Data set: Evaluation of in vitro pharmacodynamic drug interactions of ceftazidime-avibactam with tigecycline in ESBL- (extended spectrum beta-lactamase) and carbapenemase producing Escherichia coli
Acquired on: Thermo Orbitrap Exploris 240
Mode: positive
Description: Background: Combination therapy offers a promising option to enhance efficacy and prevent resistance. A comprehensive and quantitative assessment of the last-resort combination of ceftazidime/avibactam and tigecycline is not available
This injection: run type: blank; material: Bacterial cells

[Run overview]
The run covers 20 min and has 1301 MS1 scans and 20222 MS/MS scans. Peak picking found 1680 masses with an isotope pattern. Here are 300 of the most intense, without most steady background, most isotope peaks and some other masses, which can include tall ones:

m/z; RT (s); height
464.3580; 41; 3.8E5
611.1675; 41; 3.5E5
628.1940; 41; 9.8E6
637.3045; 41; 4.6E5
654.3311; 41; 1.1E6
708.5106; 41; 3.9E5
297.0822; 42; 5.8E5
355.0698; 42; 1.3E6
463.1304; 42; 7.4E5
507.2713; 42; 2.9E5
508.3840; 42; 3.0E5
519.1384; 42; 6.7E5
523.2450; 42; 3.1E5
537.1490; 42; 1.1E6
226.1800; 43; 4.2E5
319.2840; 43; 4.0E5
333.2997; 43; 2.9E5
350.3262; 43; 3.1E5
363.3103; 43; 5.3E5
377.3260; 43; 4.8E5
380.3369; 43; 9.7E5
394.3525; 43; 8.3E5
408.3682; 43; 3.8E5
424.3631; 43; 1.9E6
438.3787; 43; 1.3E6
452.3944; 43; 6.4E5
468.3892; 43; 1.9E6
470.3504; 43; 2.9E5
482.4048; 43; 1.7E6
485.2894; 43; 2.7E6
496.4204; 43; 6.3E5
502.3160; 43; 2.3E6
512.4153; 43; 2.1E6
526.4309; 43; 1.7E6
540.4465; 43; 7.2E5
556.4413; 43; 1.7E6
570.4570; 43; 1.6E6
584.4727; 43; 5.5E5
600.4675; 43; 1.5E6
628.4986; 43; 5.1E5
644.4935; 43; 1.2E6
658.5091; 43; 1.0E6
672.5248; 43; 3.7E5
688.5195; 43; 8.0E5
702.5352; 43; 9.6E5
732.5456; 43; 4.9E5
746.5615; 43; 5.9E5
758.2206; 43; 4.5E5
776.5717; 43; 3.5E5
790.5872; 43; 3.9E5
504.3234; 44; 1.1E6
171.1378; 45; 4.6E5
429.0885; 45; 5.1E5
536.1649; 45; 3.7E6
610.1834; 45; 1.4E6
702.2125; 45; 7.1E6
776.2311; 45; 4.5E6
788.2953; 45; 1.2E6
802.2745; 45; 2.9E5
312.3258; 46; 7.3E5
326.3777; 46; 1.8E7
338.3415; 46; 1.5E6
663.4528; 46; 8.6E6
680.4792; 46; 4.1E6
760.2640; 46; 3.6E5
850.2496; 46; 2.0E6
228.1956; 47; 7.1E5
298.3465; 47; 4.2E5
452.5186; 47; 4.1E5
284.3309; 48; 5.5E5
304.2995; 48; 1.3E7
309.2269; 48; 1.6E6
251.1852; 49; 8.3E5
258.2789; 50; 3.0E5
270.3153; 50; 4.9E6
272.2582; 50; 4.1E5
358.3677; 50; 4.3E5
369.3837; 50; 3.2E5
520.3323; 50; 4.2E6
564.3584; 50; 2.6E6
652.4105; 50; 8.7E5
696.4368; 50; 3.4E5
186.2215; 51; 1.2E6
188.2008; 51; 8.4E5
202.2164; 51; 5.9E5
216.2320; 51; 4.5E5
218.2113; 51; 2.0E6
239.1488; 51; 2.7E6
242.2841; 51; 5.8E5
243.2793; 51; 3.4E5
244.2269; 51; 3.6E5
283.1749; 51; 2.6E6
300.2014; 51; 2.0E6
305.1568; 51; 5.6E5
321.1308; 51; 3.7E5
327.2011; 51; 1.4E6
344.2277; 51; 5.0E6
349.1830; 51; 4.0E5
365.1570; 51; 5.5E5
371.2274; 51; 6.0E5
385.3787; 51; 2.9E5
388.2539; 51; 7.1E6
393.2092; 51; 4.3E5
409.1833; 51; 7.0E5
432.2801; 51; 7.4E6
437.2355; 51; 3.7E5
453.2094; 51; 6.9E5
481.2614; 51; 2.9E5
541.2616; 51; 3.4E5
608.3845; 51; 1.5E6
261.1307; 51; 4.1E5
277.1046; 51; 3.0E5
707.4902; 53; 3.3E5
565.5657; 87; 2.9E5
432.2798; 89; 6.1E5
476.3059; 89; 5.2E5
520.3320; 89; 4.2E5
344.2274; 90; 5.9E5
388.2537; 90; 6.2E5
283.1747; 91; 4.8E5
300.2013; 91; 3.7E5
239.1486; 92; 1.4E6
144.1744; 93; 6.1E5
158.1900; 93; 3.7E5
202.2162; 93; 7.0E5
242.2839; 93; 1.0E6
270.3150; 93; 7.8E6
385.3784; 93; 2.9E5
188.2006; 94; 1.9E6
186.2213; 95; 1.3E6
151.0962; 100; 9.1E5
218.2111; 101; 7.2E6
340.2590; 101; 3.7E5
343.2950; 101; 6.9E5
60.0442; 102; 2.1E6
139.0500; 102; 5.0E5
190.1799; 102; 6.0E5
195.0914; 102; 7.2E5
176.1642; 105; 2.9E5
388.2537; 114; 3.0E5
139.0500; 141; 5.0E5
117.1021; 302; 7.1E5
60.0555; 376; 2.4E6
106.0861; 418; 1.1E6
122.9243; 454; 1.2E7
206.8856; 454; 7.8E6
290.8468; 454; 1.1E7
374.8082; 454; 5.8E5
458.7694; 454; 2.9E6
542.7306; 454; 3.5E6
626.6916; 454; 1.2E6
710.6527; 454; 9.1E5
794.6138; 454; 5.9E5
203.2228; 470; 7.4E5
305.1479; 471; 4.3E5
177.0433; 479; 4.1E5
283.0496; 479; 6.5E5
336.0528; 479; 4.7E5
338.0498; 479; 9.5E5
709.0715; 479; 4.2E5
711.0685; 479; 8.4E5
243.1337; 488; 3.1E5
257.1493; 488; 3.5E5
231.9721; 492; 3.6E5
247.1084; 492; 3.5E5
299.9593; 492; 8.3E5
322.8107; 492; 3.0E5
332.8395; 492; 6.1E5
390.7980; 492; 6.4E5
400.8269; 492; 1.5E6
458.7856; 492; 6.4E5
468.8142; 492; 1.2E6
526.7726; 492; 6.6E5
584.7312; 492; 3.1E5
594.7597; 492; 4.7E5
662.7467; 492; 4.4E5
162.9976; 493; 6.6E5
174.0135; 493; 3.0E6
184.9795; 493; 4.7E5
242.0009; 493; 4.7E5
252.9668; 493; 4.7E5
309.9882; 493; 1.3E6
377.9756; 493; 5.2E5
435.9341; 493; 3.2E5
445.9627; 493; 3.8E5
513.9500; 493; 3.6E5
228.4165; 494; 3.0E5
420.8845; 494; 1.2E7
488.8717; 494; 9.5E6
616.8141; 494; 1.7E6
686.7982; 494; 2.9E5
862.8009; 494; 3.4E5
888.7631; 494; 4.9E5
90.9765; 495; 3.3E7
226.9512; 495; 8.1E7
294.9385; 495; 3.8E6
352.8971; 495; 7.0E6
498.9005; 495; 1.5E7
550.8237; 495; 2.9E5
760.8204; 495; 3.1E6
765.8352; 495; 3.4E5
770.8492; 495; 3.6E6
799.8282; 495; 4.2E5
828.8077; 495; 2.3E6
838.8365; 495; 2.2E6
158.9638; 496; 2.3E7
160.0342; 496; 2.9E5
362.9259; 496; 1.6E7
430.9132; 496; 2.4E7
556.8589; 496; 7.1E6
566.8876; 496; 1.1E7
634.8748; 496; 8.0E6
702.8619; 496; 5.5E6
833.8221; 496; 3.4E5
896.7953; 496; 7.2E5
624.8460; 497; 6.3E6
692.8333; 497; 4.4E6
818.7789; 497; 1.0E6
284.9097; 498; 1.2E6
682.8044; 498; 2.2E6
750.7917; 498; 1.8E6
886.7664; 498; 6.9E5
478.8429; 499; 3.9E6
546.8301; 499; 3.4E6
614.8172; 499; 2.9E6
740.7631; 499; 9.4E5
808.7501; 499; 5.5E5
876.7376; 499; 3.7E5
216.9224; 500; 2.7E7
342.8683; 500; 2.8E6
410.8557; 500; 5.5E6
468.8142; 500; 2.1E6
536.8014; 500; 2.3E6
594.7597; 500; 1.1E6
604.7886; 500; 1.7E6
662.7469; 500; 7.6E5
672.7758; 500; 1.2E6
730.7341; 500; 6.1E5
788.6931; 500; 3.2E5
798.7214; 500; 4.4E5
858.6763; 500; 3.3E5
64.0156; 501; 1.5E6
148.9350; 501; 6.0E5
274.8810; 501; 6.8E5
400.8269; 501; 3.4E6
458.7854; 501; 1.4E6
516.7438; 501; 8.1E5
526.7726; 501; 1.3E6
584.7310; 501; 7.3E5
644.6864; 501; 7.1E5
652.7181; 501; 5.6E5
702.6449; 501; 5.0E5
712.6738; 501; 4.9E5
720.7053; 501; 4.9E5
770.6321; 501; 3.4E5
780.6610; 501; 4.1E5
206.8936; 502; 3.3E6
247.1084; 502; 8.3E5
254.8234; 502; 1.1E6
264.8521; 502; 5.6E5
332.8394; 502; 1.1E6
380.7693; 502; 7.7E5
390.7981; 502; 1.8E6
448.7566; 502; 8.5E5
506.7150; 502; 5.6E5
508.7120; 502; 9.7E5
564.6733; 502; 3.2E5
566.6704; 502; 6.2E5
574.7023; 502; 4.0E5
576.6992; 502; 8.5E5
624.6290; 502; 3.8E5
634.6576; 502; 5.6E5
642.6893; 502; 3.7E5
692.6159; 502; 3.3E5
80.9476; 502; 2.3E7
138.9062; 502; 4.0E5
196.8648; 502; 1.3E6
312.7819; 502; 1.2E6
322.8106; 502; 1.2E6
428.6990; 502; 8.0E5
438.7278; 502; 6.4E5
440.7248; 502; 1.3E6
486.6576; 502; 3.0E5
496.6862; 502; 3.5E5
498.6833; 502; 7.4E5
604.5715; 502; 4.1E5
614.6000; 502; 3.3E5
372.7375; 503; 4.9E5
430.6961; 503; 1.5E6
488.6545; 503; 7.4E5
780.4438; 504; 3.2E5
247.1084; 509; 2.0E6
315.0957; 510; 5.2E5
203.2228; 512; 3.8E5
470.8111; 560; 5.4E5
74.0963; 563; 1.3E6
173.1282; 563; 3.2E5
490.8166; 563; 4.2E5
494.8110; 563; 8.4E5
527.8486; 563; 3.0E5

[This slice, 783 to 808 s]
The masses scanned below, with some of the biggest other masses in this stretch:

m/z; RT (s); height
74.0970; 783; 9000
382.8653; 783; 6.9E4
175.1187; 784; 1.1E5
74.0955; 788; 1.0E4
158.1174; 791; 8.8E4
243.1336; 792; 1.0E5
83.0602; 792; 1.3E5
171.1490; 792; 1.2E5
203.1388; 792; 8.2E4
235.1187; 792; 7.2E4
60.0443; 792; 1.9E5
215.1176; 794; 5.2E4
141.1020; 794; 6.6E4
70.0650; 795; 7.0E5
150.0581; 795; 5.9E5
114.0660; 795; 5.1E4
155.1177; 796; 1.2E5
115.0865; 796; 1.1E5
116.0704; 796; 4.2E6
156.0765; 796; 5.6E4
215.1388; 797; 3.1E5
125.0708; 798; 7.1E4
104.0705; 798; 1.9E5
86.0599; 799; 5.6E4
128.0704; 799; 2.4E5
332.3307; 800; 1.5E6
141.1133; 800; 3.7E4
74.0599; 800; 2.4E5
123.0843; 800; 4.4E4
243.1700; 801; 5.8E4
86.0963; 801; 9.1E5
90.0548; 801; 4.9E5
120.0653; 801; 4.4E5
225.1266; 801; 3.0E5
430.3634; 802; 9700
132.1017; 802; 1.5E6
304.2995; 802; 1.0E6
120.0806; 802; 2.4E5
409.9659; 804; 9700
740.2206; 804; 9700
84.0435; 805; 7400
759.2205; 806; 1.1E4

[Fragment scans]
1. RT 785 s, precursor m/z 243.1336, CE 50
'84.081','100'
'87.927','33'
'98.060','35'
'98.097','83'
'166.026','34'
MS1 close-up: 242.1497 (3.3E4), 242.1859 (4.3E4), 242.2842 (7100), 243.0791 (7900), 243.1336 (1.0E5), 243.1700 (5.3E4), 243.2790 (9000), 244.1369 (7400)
Tentative composition C11H19N2O4+. (p = 0.85). Class: Carboxylic acids and derivatives.
Peaks: 84.081: C5H10N+ (C6H9NO4 lost); 98.060: C5H8NO+ (C6H11NO3 lost); 98.097: C6H12N+ (C5H7NO4 lost)

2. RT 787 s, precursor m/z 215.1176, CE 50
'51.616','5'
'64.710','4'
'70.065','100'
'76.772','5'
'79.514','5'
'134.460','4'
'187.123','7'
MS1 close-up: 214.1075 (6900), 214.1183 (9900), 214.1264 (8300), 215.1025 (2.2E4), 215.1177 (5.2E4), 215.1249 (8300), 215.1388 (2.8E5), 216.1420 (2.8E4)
Ion formula C13H15N2O+; adduct and structure open. (p = 0.95) The spectrum may be mixed.
Peaks: 70.065: C4H8N+ (C9H7NO lost); 187.123: C12H15N2+ (CO lost)

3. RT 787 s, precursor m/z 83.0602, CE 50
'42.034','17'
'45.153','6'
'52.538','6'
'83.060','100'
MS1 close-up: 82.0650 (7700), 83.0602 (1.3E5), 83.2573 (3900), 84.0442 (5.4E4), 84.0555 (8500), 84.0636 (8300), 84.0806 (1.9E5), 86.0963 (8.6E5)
Ion formula C4H7N2+; adduct and structure open. This scan alone may not settle the call. (p = 0.98).
Peaks: 42.034: C2H4N+ (C2H3N lost); 83.060: C4H7N2+ precursor

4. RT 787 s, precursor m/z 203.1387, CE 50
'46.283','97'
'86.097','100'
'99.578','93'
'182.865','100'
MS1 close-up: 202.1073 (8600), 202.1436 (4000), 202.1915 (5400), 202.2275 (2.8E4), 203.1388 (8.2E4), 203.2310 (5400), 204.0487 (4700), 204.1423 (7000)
Ion formula C9H19N2O3+; adduct and structure open. This scan alone may not settle the call. Some main peaks are unassigned, so the spectrum may be mixed.

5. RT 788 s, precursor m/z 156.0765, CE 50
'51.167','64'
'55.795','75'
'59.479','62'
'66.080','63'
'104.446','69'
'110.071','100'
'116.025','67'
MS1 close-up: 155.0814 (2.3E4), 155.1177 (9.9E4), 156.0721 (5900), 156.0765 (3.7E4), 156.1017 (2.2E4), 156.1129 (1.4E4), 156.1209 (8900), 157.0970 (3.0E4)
Ion C6H10N3O2+, likely [M+H]+ of C6H9N3O2; structure open. Some main peaks are unassigned, so the spectrum may be mixed. The spectrum may be mixed.

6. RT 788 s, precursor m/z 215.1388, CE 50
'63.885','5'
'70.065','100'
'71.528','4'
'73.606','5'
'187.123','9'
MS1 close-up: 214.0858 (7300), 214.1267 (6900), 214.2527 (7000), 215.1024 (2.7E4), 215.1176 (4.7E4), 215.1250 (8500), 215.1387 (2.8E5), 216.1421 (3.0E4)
Tentative composition C10H19N2O3+. (p = 0.88).
Peaks: 70.065: C4H8N+ (C6H11NO3 lost)

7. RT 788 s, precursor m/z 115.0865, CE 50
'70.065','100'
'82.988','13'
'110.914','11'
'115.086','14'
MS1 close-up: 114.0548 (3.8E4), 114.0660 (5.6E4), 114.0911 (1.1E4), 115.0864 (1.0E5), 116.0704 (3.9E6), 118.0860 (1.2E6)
Ion C5H11N2O+, likely [M+H]+ of C5H10N2O; structure open. (p = 0.74). Class: Carboxylic acids and derivatives.
Candidates for C5H10N2O [M+H]+, with the chance of each: 0.25 prolinamide, NC(=O)C1CCCN1; 0.03 3-aminopiperidin-2-one, NC1CCCNC1=O; 0.72 none of these
Peaks: 70.065: C4H8N+ (CH3NO lost); 115.086: C5H11N2O+ precursor

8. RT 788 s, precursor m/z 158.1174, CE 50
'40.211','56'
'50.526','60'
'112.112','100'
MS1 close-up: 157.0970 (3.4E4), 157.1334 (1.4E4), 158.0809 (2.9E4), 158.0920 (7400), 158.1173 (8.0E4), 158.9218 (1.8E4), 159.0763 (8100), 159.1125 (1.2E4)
Ion formula C8H16NO2+; adduct and structure open. This scan alone may not settle the call. Some main peaks are unassigned, so the spectrum may be mixed.

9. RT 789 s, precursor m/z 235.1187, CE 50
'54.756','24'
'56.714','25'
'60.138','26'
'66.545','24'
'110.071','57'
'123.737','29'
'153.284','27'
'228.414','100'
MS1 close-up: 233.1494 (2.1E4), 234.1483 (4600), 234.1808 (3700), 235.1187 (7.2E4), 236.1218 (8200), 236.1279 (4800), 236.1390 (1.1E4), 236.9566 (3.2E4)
Ion formula C11H15N4O2+; adduct and structure open. This scan alone may not settle the call. Some main peaks are unassigned, so the spectrum may be mixed.

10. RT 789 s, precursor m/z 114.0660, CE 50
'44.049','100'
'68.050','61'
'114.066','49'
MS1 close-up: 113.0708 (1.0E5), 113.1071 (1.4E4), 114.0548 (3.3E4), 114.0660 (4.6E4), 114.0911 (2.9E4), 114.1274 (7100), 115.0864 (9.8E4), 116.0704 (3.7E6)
Ion C4H8N3O+, likely [M+H]+ of C4H7N3O; structure open. (p = 0.88) The spectrum may be mixed.
Candidates for C4H7N3O [M+H]+, with the chance of each: 0.40 Creatinine, CN1CC(=O)NC1=N; 0.60 none of these
Peaks: 44.049: C2H6N+ (C2H2N2O lost); 114.066: C4H8N3O+ precursor

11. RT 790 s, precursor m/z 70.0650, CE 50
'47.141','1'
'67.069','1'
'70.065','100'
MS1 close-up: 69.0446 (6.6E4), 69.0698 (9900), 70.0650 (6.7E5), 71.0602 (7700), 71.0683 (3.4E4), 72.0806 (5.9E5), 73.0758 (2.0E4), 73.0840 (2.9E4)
Ion formula C4H8N+; adduct and structure open. This scan alone may not settle the call.

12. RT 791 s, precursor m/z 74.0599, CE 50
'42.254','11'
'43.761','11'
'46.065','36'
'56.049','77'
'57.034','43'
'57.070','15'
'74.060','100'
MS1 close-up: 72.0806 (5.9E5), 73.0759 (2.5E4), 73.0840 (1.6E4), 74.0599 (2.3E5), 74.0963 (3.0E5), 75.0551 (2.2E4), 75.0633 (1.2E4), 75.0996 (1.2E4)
Ion C3H8NO+, likely [M+H]+ of C3H7NO; structure open. (p = 0.88) The spectrum may be mixed.
Candidates for C3H7NO [M+H]+, with the chance of each: 0.39 Aminoacetone, CC(=O)CN; 0.09 Propanamide, CCC(N)=O; 0.03 2-aminoprop-2-en-1-ol, C=C(N)CO; 0.49 none of these
Peaks: 46.065: C2H8N+ (CO lost); 56.049: C3H6N+ (H2O lost); 57.034: C3H5O+ (NH3 lost); 74.060: C3H8NO+ precursor

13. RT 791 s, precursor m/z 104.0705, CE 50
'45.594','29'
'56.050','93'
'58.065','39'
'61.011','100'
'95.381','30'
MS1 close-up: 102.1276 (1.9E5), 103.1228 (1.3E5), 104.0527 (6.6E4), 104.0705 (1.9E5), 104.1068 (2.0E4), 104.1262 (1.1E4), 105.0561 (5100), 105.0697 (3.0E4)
Ion C4H10NO2+, likely [M+H]+ of C4H9NO2; structure open. Some main peaks are unassigned, so the spectrum may be mixed.

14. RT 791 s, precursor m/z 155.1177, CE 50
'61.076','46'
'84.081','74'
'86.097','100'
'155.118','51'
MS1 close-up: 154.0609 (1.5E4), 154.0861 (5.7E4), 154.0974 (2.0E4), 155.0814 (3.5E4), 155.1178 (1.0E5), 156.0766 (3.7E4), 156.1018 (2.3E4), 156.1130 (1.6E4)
Ion C8H15N2O+, likely [M+H]+ of C8H14N2O; structure open. (p = 0.74).
Peaks: 61.076: C2H9N2+ (C6H6O lost); 84.081: C5H10N+ (C3H5NO lost); 86.097: C5H12N+ (C3H3NO lost); 155.118: C8H15N2O+ precursor

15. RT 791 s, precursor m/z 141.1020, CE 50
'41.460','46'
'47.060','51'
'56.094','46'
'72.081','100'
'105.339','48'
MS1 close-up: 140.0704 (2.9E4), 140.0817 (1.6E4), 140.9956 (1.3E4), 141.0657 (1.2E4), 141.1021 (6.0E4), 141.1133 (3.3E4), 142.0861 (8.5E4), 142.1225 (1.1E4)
Ion formula C7H13N2O+; adduct and structure open. This scan alone may not settle the call. (p = 0.93) The spectrum may be mixed.
Peaks: 72.081: C4H10N+ (C3H3NO lost)

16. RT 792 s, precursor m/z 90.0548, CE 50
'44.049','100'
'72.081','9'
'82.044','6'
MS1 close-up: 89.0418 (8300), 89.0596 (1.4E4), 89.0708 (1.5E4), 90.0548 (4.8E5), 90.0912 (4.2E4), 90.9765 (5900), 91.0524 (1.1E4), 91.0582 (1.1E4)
[M+H]+ of C3H7NO2; best candidate, uncertain: Alanine, CC(N)C(=O)O. (p = 0.51).
Candidates for C3H7NO2 [M+H]+, with the chance of each: 0.51 Alanine, CC(N)C(=O)O; 0.13 Sarcosine, CNCC(=O)O; 0.36 none of these
Peaks: 44.049: C2H6N+ (CH2O2 lost)

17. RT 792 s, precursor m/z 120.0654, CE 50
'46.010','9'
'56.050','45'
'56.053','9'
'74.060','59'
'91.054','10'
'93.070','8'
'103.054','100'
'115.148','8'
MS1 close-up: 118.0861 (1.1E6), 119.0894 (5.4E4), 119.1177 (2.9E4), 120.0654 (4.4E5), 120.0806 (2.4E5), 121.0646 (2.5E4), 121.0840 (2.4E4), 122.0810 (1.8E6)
Ion formula C4H10NO3+; adduct and structure open. (p = 1.00).
Peaks: 56.050: C3H6N+ (CH2O2 + H2O lost); 74.060: C3H8NO+ (CH2O2 lost)

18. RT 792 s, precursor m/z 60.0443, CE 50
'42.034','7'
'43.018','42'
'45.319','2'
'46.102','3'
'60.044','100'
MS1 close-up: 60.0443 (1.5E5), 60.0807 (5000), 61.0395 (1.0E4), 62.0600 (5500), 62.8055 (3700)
[M+H]+ of C2H5NO; a weak lead is Acetamide, CC(N)=O or something close to it. (p = 0.52).
Candidates for C2H5NO [M+H]+, with the chance of each: 0.48 Acetamide, CC(N)=O; 0.52 none of these
Peaks: 42.034: C2H4N+ (H2O lost); 43.018: C2H3O+ (NH3 lost); 60.044: C2H6NO+ precursor

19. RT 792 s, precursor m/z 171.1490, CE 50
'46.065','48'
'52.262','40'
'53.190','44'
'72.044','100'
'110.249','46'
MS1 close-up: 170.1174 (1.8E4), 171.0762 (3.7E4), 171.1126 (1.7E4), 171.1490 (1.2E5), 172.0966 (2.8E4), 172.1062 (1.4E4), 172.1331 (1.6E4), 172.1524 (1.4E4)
Ion C9H19N2O+, likely [M+H]+ of C9H18N2O; structure open. This scan alone may not settle the call. (p = 0.82).
Peaks: 46.065: C2H8N+ (C7H11NO lost); 72.044: C3H6NO+ (C6H13N lost)

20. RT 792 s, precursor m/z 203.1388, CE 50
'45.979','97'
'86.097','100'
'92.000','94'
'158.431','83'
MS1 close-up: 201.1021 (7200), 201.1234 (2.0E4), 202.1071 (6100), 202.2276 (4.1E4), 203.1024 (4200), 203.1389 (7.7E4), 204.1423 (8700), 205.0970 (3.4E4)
Ion formula C9H19N2O3+; adduct and structure open. This scan alone may not settle the call.

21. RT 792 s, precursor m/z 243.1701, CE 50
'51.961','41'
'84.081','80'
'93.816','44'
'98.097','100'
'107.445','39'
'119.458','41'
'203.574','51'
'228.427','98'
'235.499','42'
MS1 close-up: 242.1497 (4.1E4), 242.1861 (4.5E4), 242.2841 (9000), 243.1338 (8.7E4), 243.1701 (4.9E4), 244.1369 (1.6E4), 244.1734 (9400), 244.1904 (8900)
Tentative composition C12H23N2O3+. Some main peaks are unassigned, so the spectrum may be mixed. The spectrum may be mixed.

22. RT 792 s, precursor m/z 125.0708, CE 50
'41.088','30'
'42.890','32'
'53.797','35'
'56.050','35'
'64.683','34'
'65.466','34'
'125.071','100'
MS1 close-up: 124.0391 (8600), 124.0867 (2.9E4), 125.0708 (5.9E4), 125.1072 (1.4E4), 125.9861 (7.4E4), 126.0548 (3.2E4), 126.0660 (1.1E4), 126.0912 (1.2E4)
Ion formula C6H9N2O+; adduct and structure open. This ion alone may not settle the call.

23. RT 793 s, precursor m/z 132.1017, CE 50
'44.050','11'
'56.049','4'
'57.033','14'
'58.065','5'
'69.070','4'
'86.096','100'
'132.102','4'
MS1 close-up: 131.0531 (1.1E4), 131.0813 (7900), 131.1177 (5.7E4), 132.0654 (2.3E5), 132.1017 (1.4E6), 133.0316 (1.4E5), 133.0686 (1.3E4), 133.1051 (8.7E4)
Likely Leucine, CC(C)CC(N)C(=O)O or a close isomer (C6H13NO2, [M+H]+). (p = 0.83).
Peaks: 44.050: C2H6N+ (C4H8O2 lost); 56.049: C3H6N+ (C3H8O2 lost); 57.033: C3H5O+ (C3H9NO lost); 58.065: C3H8N+ (C3H6O2 lost); 69.070: C5H9+ (CH5NO2 lost); 86.096: C5H12N+ (CH2O2 lost); 132.102: C6H14NO2+ precursor

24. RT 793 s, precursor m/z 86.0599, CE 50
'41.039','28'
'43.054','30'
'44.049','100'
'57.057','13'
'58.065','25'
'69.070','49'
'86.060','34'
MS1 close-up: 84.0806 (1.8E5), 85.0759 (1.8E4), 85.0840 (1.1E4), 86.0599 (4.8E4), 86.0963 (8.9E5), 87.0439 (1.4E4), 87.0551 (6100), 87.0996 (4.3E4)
Ion C4H8NO+, likely [M+H]+ of C4H7NO; structure open. (p = 0.89) The spectrum may be mixed.
Candidates for C4H7NO [M+H]+, with the chance of each: 0.10 pyrrolidin-3-one, O=C1CCNC1; 0.03 2-methylazetidin-3-one, CC1NCC1=O; 0.87 none of these
Peaks: 41.039: C3H5+ (CH3NO lost); 43.054: C3H7+ (HNCO lost); 44.049: C2H6N+ (C2H2O lost); 58.065: C3H8N+ (CO lost); 86.060: C4H8NO+ precursor

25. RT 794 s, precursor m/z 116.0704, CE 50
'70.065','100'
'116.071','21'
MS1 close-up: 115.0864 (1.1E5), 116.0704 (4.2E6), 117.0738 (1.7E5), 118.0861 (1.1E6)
[M+H]+ of C5H9NO2, probably Proline, O=C(O)C1CCCN1. This scan alone may not settle the call. (p = 0.84).
Candidates for C5H9NO2 [M+H]+, with the chance of each: 0.84 Proline, O=C(O)C1CCCN1; 0.16 none of these
Peaks: 70.065: C4H8N+ pyrrolinium (proline/pyrrolidine immonium); 116.071: C5H10NO2+ precursor

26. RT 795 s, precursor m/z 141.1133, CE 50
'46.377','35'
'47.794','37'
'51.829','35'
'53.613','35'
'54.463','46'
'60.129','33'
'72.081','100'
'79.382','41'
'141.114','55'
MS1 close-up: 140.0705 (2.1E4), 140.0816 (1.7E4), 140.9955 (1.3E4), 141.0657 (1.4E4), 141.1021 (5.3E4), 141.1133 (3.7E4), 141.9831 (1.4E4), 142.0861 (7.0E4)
Ion formula C6H13N4+; adduct and structure open. This scan alone may not settle the call. Some main peaks are unassigned, so the spectrum may be mixed. The spectrum may be mixed.

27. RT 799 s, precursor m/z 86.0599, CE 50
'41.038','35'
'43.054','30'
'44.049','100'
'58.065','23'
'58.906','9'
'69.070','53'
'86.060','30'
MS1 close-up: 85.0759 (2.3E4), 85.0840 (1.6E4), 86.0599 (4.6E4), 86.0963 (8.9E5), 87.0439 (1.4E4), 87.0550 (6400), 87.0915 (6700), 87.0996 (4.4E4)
Ion C4H8NO+, likely [M+H]+ of C4H7NO; structure open. (p = 0.89) The spectrum may be mixed.
Candidates for C4H7NO [M+H]+, with the chance of each: 0.10 pyrrolidin-3-one, O=C1CCNC1; 0.03 2-methylazetidin-3-one, CC1NCC1=O; 0.87 none of these
Peaks: 41.038: C3H5+ (CH3NO lost); 43.054: C3H7+ (HNCO lost); 44.049: C2H6N+ (C2H2O lost); 58.065: C3H8N+ (CO lost); 86.060: C4H8NO+ precursor

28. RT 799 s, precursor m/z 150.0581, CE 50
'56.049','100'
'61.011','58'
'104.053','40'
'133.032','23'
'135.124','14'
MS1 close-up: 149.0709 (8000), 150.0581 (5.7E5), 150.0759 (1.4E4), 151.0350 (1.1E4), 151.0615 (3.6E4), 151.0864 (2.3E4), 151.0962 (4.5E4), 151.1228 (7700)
Methionine, CSCCC(N)C(=O)O; C5H11NO2S, [M+H]+. No standard was run. (p = 0.90). Class: Carboxylic acids and derivatives.
Candidates for C5H11NO2S [M+H]+, with the chance of each: 0.90 Methionine, CSCCC(N)C(=O)O; 0.10 none of these
Peaks: 56.049: C3H6N+ (C2H6O2S lost); 61.011: C2H5S+ (C3H7NO2 lost); 104.053: C4H10NS+ (CH2O2 lost); 133.032: C5H9O2S+ (NH3 lost)

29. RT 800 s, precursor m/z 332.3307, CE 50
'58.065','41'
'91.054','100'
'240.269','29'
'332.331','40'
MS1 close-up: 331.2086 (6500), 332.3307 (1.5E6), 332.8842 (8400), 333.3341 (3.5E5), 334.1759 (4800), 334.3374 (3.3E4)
Ion formula C23H42N+; adduct and structure open. (p = 1.00). Class: Benzene and substituted derivatives.
Peaks: 58.065: C3H8N+; 91.054: C7H7+; 240.269: C16H34N+ (C7H8 lost); 332.331: C23H42N+ precursor

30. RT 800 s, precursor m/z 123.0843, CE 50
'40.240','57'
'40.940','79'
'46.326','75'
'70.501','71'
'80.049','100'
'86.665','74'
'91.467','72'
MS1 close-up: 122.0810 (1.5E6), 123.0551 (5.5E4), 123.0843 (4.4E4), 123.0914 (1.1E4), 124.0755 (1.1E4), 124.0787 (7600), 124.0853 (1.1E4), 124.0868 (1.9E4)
Tentative composition C4H12NO3+. The selected precursor is its M+1 isotope peak. The spectrum may be mixed.

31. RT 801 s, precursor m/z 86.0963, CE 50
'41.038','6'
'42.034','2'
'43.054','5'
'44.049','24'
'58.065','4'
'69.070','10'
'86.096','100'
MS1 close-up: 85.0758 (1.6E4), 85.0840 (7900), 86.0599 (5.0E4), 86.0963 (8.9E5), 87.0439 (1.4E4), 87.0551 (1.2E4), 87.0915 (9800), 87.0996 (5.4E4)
Ion formula C5H12N+; adduct and structure open. May be an in-source fragment. (p = 1.00).
Peaks: 41.038: C3H5+ (C2H7N lost); 42.034: C2H4N+ (C3H8 lost); 43.054: C3H7+ (C2H5N lost); 44.049: C2H6N+ (C3H6 lost); 58.065: C3H8N+ (C2H4 lost); 69.070: C5H9+ (NH3 lost); 86.096: C5H12N+ precursor

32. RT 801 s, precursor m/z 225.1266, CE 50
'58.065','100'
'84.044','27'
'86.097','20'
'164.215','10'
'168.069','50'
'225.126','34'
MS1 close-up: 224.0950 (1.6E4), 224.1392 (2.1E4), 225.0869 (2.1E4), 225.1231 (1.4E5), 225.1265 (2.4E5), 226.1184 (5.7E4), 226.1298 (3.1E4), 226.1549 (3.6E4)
Ion formula C8H21N2O3S+; adduct and structure open. (p = 1.00).
Peaks: 58.065: C3H8N+ (C5H13NO3S lost); 84.044: C4H6NO+; 86.097: C5H12N+ (C3H9NO3S lost); 168.069: C5H14NO3S+ (C3H7N lost); 225.126: C8H21N2O3S+ precursor

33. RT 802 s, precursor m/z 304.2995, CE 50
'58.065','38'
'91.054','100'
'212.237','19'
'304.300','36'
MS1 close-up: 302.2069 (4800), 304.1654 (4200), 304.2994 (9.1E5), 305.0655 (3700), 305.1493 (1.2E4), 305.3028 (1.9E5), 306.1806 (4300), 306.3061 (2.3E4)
[M]+ of C21H38N: Benzododecinium, CCCCCCCCCCCC[N+](C)(C)Cc1ccccc1, or an isomer much like it. (p = 0.97). Class: Benzene and substituted derivatives.
Peaks: 58.065: C3H8N+; 91.054: C7H7+; 212.237: C14H30N+ (C7H8 lost); 304.300: C21H38N+ precursor

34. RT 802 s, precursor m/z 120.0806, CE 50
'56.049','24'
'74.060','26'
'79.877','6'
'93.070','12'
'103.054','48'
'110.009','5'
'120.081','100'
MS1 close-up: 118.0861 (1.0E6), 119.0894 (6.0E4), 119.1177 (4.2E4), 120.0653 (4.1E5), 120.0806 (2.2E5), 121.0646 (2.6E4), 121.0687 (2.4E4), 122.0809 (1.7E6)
Ion formula C8H10N+; adduct and structure open. May be an in-source fragment. (p = 1.00).
Peaks: 56.049: C3H6N+ (C5H4 lost); 93.070: C7H9+ (HCN lost); 103.054: C8H7+ (NH3 lost); 120.081: C8H10N+ precursor

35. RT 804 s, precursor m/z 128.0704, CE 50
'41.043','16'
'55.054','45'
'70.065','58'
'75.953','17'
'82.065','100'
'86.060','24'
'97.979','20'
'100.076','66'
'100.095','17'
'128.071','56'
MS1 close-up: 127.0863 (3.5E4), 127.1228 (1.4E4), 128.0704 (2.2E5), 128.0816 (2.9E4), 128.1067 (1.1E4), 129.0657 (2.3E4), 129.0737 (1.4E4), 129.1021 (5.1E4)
Ion formula C6H10NO2+; adduct and structure open. (p = 1.00).
Peaks: 55.054: C4H7+ (C2H3NO2 lost); 70.065: C4H8N+ (C2H2O2 lost); 82.065: C5H8N+ (CH2O2 lost); 86.060: C4H8NO+ (C2H2O lost); 100.076: C5H10NO+ (CO lost); 128.071: C6H10NO2+ precursor

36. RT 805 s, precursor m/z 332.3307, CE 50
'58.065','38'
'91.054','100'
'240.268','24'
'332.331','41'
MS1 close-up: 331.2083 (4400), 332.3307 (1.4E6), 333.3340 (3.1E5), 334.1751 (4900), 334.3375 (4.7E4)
Ion formula C23H42N+; adduct and structure open. (p = 1.00). Class: Benzene and substituted derivatives.
Peaks: 58.065: C3H8N+; 91.054: C7H7+; 240.268: C16H34N+ (C7H8 lost); 332.331: C23H42N+ precursor

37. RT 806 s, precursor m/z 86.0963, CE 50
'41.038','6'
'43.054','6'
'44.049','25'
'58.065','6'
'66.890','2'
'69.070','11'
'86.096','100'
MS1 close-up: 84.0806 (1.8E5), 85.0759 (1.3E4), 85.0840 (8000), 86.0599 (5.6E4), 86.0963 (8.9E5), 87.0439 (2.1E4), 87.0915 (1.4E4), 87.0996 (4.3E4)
Ion formula C5H12N+; adduct and structure open. May be an in-source fragment. (p = 1.00).
Peaks: 41.038: C3H5+ (C2H7N lost); 43.054: C3H7+ (C2H5N lost); 44.049: C2H6N+ (C3H6 lost); 58.065: C3H8N+ (C2H4 lost); 69.070: C5H9+ (NH3 lost); 86.096: C5H12N+ precursor

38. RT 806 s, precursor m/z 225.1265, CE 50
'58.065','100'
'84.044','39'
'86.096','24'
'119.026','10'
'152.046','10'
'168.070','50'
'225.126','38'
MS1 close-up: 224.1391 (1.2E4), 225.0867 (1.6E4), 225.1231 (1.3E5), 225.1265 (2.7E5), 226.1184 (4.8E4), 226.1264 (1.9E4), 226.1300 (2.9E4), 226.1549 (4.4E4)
Ion formula C8H21N2O3S+; adduct and structure open. (p = 1.00).
Peaks: 58.065: C3H8N+ (C5H13NO3S lost); 84.044: C4H6NO+; 86.096: C5H12N+ (C3H9NO3S lost); 168.070: C5H14NO3S+ (C3H7N lost); 225.126: C8H21N2O3S+ precursor

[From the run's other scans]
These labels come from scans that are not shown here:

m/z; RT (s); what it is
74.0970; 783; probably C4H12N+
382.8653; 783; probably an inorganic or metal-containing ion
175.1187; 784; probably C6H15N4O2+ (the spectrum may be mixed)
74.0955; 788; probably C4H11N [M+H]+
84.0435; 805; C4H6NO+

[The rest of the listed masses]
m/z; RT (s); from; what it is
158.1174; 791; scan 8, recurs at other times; probably C8H16NO2+ (the spectrum may be mixed) (perhaps background, or a peak's tail)
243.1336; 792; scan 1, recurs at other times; tentatively C11H19N2O4+ (perhaps background, or a peak's tail)
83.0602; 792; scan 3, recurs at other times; probably C4H7N2+ (perhaps background, or a peak's tail)
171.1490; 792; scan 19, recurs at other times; probably C9H18N2O [M+H]+ (perhaps background, or a peak's tail)
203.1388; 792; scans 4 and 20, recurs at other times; probably C9H19N2O3+ (the spectrum may be mixed) (perhaps background, or a peak's tail)
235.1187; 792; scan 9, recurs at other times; probably C11H15N4O2+ (the spectrum may be mixed) (perhaps background, or a peak's tail)
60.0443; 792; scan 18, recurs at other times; tentatively Acetamide or an isomer, C2H5NO [M+H]+ (perhaps background, or a peak's tail)
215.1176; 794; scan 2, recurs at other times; C13H15N2O+ (the spectrum may be mixed) (perhaps background, or a peak's tail)
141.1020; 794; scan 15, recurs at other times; probably C7H13N2O+ (the spectrum may be mixed) (perhaps background, or a peak's tail)
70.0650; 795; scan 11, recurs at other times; probably C4H8N+ (perhaps background, or a peak's tail)
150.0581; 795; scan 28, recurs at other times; Methionine, C5H11NO2S [M+H]+ (perhaps background, or a peak's tail)
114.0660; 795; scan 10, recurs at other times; probably C4H7N3O [M+H]+ (the spectrum may be mixed) (perhaps background, or a peak's tail)
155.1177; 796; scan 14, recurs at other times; probably C8H14N2O [M+H]+ (perhaps background, or a peak's tail)
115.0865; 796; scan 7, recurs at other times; probably C5H10N2O [M+H]+ (perhaps background, or a peak's tail)
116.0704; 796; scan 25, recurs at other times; likely Proline, C5H9NO2 [M+H]+ (perhaps background, or a peak's tail)
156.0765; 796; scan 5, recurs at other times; probably C6H9N3O2 [M+H]+ (the spectrum may be mixed) (perhaps background, or a peak's tail)
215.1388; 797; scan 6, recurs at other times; tentatively C10H19N2O3+ (perhaps background, or a peak's tail)
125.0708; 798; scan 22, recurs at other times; probably C6H9N2O+ (perhaps background, or a peak's tail)
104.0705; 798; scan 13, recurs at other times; probably C4H9NO2 [M+H]+ (the spectrum may be mixed) (perhaps background, or a peak's tail)
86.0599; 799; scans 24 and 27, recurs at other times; probably C4H7NO [M+H]+ (the spectrum may be mixed) (perhaps background, or a peak's tail)
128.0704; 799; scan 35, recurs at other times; C6H10NO2+ (perhaps background, or a peak's tail)
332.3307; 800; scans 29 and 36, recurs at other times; C23H42N+ (perhaps background, or a peak's tail)
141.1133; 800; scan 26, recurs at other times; probably C6H13N4+ (the spectrum may be mixed) (perhaps background, or a peak's tail)
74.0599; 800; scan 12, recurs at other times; probably C3H7NO [M+H]+ (the spectrum may be mixed) (perhaps background, or a peak's tail)
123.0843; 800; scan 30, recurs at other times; perhaps an isotope peak of C4H12NO3+ (perhaps background, or a peak's tail)
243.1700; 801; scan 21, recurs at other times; tentatively C12H23N2O3+ (the spectrum may be mixed) (perhaps background, or a peak's tail)
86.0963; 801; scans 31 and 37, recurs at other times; C5H12N+ (perhaps background, or a peak's tail)
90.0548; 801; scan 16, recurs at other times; tentatively Alanine, C3H7NO2 [M+H]+ (perhaps background, or a peak's tail)
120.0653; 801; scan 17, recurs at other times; C4H10NO3+ (perhaps background, or a peak's tail)
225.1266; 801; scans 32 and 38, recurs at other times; C8H21N2O3S+ (perhaps background, or a peak's tail)
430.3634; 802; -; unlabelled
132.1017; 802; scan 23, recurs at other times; likely Leucine or an isomer, C6H13NO2 [M+H]+ (perhaps background, or a peak's tail)
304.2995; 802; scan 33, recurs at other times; Benzododecinium or an isomer, C21H38N [M]+, usually a lab contaminant (perhaps background, or a peak's tail)
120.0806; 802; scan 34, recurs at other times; C8H10N+ (perhaps background, or a peak's tail)
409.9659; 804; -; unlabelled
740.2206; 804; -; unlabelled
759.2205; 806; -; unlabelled